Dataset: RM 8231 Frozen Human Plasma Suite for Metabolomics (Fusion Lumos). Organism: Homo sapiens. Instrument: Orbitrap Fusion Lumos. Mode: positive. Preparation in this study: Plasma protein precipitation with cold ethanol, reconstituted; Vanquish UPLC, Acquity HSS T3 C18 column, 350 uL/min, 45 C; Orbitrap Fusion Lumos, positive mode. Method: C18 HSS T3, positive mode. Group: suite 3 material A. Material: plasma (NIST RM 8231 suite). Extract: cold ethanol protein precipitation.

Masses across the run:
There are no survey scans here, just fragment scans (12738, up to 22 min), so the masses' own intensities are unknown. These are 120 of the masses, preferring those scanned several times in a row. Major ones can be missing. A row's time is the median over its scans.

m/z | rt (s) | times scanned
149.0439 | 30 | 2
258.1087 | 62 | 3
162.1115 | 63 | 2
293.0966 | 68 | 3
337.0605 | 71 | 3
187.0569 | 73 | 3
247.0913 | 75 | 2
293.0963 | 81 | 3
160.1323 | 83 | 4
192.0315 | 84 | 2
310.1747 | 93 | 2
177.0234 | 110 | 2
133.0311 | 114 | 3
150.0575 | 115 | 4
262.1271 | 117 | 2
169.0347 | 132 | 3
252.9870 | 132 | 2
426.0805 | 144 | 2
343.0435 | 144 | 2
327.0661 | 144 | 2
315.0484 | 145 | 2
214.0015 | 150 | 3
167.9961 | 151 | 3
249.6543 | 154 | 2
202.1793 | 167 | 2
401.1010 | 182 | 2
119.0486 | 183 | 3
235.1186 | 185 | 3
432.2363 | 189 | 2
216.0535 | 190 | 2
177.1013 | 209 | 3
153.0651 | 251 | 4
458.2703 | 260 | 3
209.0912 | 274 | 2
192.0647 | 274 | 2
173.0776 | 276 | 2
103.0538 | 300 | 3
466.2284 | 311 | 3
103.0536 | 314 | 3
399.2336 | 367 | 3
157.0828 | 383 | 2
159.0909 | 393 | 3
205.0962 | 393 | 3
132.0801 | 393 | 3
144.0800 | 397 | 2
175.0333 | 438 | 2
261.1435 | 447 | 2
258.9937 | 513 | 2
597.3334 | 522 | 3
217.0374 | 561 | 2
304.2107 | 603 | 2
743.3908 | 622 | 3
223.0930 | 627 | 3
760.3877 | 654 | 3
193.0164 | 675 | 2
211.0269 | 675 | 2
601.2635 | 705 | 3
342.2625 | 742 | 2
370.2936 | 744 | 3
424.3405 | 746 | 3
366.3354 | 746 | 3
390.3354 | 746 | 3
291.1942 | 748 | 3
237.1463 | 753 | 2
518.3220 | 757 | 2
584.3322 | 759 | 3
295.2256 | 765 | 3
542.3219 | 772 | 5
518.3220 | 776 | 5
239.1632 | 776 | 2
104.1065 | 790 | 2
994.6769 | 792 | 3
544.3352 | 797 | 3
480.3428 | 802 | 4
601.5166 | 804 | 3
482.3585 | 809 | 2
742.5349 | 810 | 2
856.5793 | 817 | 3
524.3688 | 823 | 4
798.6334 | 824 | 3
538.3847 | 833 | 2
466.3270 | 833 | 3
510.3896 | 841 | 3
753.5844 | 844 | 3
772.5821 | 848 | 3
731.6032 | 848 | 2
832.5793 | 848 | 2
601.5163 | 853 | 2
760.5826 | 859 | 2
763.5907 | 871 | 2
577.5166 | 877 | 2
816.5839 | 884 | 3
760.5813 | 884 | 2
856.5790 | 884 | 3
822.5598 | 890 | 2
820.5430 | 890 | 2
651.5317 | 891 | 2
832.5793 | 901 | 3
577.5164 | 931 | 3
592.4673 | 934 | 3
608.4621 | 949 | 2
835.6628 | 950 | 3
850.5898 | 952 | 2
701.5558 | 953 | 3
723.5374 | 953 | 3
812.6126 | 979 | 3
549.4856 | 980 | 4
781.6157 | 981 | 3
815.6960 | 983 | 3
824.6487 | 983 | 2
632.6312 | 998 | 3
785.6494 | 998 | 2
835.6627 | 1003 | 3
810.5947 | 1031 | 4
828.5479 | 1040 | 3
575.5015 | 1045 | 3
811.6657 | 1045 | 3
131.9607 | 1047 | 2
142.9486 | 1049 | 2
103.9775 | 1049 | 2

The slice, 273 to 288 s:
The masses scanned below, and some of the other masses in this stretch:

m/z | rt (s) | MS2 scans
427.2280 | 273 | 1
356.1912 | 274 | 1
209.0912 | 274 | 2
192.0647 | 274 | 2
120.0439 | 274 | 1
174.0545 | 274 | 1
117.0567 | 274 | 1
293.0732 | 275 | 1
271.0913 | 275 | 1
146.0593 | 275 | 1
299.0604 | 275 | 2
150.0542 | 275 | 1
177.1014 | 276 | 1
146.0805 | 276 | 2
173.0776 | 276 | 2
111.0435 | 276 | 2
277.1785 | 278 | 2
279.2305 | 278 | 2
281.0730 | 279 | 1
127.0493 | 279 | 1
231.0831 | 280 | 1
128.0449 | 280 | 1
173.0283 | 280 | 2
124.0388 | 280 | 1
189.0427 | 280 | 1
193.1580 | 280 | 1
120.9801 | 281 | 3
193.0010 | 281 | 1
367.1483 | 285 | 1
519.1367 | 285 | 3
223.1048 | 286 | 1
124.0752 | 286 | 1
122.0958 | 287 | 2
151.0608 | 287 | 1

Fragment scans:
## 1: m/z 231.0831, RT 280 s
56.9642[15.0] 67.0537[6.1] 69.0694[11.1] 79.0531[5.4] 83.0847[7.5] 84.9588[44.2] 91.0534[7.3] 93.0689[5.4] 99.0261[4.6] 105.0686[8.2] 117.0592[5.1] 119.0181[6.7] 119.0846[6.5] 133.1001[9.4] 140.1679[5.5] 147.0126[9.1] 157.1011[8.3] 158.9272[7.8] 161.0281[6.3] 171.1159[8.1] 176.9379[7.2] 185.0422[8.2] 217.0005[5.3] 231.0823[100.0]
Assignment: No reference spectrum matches. Formula: undetermined. By mass alone: 171.1159 C13H15+, 133.1001 C10H13+, 119.0846 C9H11+, 105.0686 C8H9+, 93.0689 C7H9+, 91.0534 C7H7+, 79.0531 C6H7+, 69.0694 C5H9+, 67.0537 C5H7+. Often a marker: 91.0534 (benzyl or tropylium); isomers are possible.

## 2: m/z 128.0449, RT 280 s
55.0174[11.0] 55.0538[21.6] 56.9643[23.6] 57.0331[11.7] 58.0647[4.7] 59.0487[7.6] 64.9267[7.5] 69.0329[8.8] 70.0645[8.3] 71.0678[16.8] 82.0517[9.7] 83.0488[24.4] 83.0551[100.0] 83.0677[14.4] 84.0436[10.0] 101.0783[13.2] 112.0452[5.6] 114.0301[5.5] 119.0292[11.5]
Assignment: Tentative composition C4H6N3O2+. The call may need more than this one scan. Some main peaks are unassigned, so the spectrum may be mixed.

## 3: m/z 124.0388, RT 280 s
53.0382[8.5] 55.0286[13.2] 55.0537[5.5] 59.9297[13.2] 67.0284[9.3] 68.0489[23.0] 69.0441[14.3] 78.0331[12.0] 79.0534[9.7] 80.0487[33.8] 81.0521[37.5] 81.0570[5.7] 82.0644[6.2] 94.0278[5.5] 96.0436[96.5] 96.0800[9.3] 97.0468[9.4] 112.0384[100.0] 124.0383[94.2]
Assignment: Likely formula C6H5NO2 ([M+H]+, ion C6H6NO2+).
Annotated peaks:
- 53.0382 = C4H5+
- 68.0489 = C4H6N+
- 78.0331 = C5H4N+
- 80.0487 = C5H6N+
- 94.0278 = C5H4NO+
- 96.0436 = C5H6NO+
- 124.0383 = C6H6NO2+ (precursor)

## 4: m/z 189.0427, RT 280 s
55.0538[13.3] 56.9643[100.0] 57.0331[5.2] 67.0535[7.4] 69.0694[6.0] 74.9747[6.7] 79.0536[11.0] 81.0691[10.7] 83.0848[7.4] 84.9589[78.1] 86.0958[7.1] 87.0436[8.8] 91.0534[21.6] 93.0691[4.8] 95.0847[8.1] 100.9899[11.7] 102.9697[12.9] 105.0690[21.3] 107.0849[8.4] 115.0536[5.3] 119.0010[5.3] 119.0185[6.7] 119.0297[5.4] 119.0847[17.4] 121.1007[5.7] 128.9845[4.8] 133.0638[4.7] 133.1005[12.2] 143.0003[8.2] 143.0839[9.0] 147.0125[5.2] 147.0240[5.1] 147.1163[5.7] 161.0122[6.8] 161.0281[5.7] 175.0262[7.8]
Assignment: Reads as calcium adduct ion (CaC6H13O4+). This scan alone may not settle the call.

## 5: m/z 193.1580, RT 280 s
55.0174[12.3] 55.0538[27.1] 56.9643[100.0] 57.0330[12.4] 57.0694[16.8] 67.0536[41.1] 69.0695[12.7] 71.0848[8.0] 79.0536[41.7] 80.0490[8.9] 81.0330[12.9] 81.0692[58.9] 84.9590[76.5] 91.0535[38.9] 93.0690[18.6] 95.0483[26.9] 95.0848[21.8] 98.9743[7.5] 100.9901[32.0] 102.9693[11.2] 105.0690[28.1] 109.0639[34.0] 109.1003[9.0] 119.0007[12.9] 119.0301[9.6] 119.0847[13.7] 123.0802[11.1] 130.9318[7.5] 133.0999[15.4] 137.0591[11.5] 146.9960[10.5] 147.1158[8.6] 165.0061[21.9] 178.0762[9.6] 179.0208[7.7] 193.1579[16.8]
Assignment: Composition C13H21O+; not identified further.
Annotated peaks:
- 55.0174 = C3H3O+
- 55.0538 = C4H7+
- 57.0330 = C3H5O+
- 57.0694 = C4H9+
- 67.0536 = C5H7+
- 69.0695 = C5H9+
- 71.0848 = C5H11+
- 79.0536 = C6H7+
- 81.0330 = C5H5O+
- 81.0692 = C6H9+
- 91.0535 = C7H7+
- 93.0690 = C7H9+
- 95.0483 = C6H7O+
- 95.0848 = C7H11+
- 105.0690 = C8H9+
- 109.0639 = C7H9O+
- 109.1003 = C8H13+
- 119.0847 = C9H11+
- 123.0802 = C8H11O+
- 133.0999 = C10H13+
- 147.1158 = C11H15+
- 193.1579 = C13H21O+ (precursor)

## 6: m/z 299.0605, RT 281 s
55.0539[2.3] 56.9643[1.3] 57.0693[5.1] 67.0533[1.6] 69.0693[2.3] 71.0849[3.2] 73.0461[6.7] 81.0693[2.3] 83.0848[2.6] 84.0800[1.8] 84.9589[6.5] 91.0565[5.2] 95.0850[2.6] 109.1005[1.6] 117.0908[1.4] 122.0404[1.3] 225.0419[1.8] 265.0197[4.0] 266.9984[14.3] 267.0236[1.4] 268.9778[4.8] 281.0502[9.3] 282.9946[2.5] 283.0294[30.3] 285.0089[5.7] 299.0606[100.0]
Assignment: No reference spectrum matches. Formula: undetermined. Neutral losses: H2O to 281.0502. By mass alone: 95.0850 C7H11+, 84.0800 C5H10N+, 83.0848 C6H11+, 81.0693 C6H9+, 71.0849 C5H11+, 69.0693 C5H9+, 67.0533 C5H7+, 57.0693 C4H9+, 55.0539 C4H7+.

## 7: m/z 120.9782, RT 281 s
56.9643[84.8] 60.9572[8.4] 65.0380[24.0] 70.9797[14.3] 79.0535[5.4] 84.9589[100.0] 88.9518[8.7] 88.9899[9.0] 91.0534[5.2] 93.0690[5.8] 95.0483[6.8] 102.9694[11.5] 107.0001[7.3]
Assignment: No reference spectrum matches. Formula: undetermined.

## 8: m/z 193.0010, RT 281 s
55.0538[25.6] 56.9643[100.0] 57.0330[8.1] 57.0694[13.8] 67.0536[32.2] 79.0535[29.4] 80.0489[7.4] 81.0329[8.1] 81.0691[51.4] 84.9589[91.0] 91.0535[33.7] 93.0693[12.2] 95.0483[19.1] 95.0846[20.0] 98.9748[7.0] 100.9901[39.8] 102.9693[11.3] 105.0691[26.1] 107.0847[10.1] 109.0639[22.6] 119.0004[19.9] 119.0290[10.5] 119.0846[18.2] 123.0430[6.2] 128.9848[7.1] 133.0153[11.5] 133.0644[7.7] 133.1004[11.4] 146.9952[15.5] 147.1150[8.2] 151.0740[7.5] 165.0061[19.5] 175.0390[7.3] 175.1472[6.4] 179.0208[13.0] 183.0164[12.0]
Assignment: Reads as calcium adduct ion (CaC4H9O6+).

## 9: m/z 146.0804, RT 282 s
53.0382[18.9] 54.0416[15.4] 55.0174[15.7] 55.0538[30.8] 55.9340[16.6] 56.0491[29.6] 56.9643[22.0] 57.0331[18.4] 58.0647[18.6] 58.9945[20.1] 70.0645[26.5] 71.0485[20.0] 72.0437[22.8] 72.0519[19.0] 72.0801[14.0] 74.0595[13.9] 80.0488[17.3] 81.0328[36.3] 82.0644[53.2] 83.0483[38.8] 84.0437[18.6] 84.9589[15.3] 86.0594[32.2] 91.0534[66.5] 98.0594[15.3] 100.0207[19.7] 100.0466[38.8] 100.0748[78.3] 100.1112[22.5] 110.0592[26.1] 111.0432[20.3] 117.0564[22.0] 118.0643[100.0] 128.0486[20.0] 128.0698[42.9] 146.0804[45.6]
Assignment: Tentative composition C6H12NO3+.
Annotated peaks:
- 53.0382 = C4H5+
- 55.0174 = C3H3O+
- 55.0538 = C4H7+
- 56.0491 = C3H6N+
- 57.0331 = C3H5O+
- 58.0647 = C3H8N+
- 70.0645 = C4H8N+
- 71.0485 = C4H7O+
- 72.0437 = C3H6NO+
- 72.0801 = C4H10N+
- 74.0595 = C3H8NO+
- 80.0488 = C5H6N+
- 81.0328 = C5H5O+
- 82.0644 = C5H8N+
- 83.0483 = C5H7O+
- 84.0437 = C4H6NO+
- 86.0594 = C4H8NO+
- 98.0594 = C5H8NO+
- 100.0748 = C5H10NO+
- 110.0592 = C6H8NO+
- 111.0432 = C6H7O2+
- 128.0698 = C6H10NO2+
- 146.0804 = C6H12NO3+ (precursor)

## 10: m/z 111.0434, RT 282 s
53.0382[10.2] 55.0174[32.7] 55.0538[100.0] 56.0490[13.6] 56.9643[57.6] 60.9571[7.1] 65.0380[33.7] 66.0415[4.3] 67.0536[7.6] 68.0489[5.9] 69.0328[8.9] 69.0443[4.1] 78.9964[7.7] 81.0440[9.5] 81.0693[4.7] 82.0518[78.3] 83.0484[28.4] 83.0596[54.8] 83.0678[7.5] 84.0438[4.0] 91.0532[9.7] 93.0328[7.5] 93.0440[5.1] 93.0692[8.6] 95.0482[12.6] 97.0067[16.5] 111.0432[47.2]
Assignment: Likely formula C6H6O2 ([M+H]+, ion C6H7O2+).

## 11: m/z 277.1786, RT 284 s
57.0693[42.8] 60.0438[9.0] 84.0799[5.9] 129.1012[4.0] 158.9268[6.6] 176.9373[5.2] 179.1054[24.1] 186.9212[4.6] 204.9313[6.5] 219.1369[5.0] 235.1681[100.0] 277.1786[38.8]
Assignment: Likely formula C17H24O3 ([M+H]+, ion C17H25O3+).
Annotated peaks:
- 57.0693 = C4H9+
- 179.1054 = C11H15O2+
- 219.1369 = C14H19O2+
- 235.1681 = C15H23O2+
- 277.1786 = C17H25O3+ (precursor)
Chance of each structure for C17H24O3 [M+H]+:
- (2,6-ditert-butyl-4-formylphenyl) acetate, CC(=O)Oc1c(C(C)(C)C)cc(C=O)cc1C(C)(C)C 0.28
- (2,4-ditert-butyl-6-formylphenyl) acetate, CC(=O)Oc1c(C=O)cc(C(C)(C)C)cc1C(C)(C)C 0.05
- (3,6-ditert-butyl-2-formylphenyl) acetate, CC(=O)Oc1c(C(C)(C)C)ccc(C(C)(C)C)c1C=O 0.03
- CC(=O)OC=C1C=C(C(C)(C)C)C(=O)C(C(C)(C)C)=C1 0.03
- other 0.61

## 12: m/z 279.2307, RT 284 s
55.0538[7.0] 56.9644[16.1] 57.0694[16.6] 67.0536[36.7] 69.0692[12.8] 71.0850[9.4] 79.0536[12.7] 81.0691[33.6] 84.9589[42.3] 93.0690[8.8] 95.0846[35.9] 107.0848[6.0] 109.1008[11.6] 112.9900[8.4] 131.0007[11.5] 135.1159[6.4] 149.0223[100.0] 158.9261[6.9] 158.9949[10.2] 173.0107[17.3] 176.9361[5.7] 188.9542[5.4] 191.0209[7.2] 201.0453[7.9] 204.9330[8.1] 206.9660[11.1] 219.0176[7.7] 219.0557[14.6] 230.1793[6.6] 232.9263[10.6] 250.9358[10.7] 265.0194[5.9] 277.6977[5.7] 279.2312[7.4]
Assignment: Tentative composition C18H31O2+. Some main peaks are unassigned, so the spectrum may be mixed.

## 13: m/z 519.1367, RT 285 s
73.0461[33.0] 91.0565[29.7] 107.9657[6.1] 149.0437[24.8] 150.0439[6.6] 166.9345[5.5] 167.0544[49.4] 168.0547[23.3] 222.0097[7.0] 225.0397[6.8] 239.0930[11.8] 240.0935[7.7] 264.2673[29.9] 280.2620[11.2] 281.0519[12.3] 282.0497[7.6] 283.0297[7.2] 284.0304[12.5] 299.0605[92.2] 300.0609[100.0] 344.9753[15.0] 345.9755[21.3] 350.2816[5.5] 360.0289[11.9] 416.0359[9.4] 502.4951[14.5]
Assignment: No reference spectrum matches. Formula: undetermined. By mass alone: 168.0547 C10H6N3+, 149.0437 C5H9O5+.

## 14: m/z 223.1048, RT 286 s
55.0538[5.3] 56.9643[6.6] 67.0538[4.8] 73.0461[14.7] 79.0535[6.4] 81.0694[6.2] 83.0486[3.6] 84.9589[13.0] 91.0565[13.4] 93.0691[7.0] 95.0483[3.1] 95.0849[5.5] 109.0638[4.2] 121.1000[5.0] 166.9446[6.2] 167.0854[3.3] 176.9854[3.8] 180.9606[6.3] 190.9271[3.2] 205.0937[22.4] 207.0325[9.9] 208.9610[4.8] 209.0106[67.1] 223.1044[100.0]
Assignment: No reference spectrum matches. Formula: undetermined. Neutral losses: H2O to 205.0937. By mass alone: 121.1000 C9H13+, 109.0638 C7H9O+, 95.0849 C7H11+, 93.0691 C7H9+, 83.0486 C5H7O+, 81.0694 C6H9+, 79.0535 C6H7+, 67.0538 C5H7+, 55.0538 C4H7+.

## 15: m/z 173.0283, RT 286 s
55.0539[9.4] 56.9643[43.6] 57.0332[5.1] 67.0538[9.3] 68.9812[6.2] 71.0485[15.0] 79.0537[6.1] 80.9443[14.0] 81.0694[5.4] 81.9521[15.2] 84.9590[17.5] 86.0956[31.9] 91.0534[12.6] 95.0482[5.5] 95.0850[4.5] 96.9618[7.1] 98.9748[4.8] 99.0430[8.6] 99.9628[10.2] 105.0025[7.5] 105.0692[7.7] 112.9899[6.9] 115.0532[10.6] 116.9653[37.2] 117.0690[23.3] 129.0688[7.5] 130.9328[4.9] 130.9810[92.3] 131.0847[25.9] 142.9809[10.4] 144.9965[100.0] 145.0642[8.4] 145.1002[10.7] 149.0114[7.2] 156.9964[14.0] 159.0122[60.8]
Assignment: Reads as inorganic or metal-containing ion. This scan alone may not settle the call.

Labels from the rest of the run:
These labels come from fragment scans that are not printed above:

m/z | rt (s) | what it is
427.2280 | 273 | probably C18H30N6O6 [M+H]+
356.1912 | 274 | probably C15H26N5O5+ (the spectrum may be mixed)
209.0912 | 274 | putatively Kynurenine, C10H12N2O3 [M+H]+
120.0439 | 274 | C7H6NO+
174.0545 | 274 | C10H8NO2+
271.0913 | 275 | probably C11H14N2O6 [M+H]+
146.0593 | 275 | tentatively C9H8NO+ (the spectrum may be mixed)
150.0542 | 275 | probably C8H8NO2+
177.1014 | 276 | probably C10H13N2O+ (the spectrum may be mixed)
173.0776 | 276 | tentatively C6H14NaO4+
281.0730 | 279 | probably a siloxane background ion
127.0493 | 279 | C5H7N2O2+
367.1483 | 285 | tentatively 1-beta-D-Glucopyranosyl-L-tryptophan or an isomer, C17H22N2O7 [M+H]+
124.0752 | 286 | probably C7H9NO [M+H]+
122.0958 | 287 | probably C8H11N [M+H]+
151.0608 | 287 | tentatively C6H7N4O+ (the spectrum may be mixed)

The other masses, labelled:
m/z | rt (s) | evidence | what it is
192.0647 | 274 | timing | probably [M+H-NH3]+ of the molecule that gives 209.0912 (putatively Kynurenine)
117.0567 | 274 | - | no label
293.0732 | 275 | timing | probably [M+Na]+ of the molecule that gives 271.0913 (C11H14N2O6)
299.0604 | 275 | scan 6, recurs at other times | no label (perhaps background, or a peak's tail)
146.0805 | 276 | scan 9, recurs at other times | tentatively C6H12NO3+ (perhaps background, or a peak's tail)
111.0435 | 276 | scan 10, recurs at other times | probably C6H6O2 [M+H]+ (perhaps background, or a peak's tail)
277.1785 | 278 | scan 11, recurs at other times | probably C17H24O3 [M+H]+ (perhaps background, or a peak's tail)
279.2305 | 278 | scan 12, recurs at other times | tentatively C18H31O2+ (the spectrum may be mixed) (perhaps background, or a peak's tail)
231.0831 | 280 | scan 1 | no label
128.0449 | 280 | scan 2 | tentatively C4H6N3O2+ (the spectrum may be mixed)
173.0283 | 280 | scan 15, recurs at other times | probably an inorganic or metal-containing ion (perhaps background, or a peak's tail)
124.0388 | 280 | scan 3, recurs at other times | probably C6H5NO2 [M+H]+ (perhaps background, or a peak's tail)
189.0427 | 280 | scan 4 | probably a calcium adduct ion
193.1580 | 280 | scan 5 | C13H21O+
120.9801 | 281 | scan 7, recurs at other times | no label (perhaps background, or a peak's tail)
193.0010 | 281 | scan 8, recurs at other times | probably a calcium adduct ion (perhaps background, or a peak's tail)
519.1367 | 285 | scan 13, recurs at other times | no label (perhaps background, or a peak's tail)
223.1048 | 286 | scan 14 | no label

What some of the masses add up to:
- At 274 s, 2 masses probably come from one molecule, putatively Kynurenine (C10H12N2O3): 209.0912 [M+H]+ and 192.0647 [M+H-NH3]+.
- At 275 s, 2 masses probably come from one molecule, C11H14N2O6: 271.0913 [M+H]+ and 293.0732 [M+Na]+.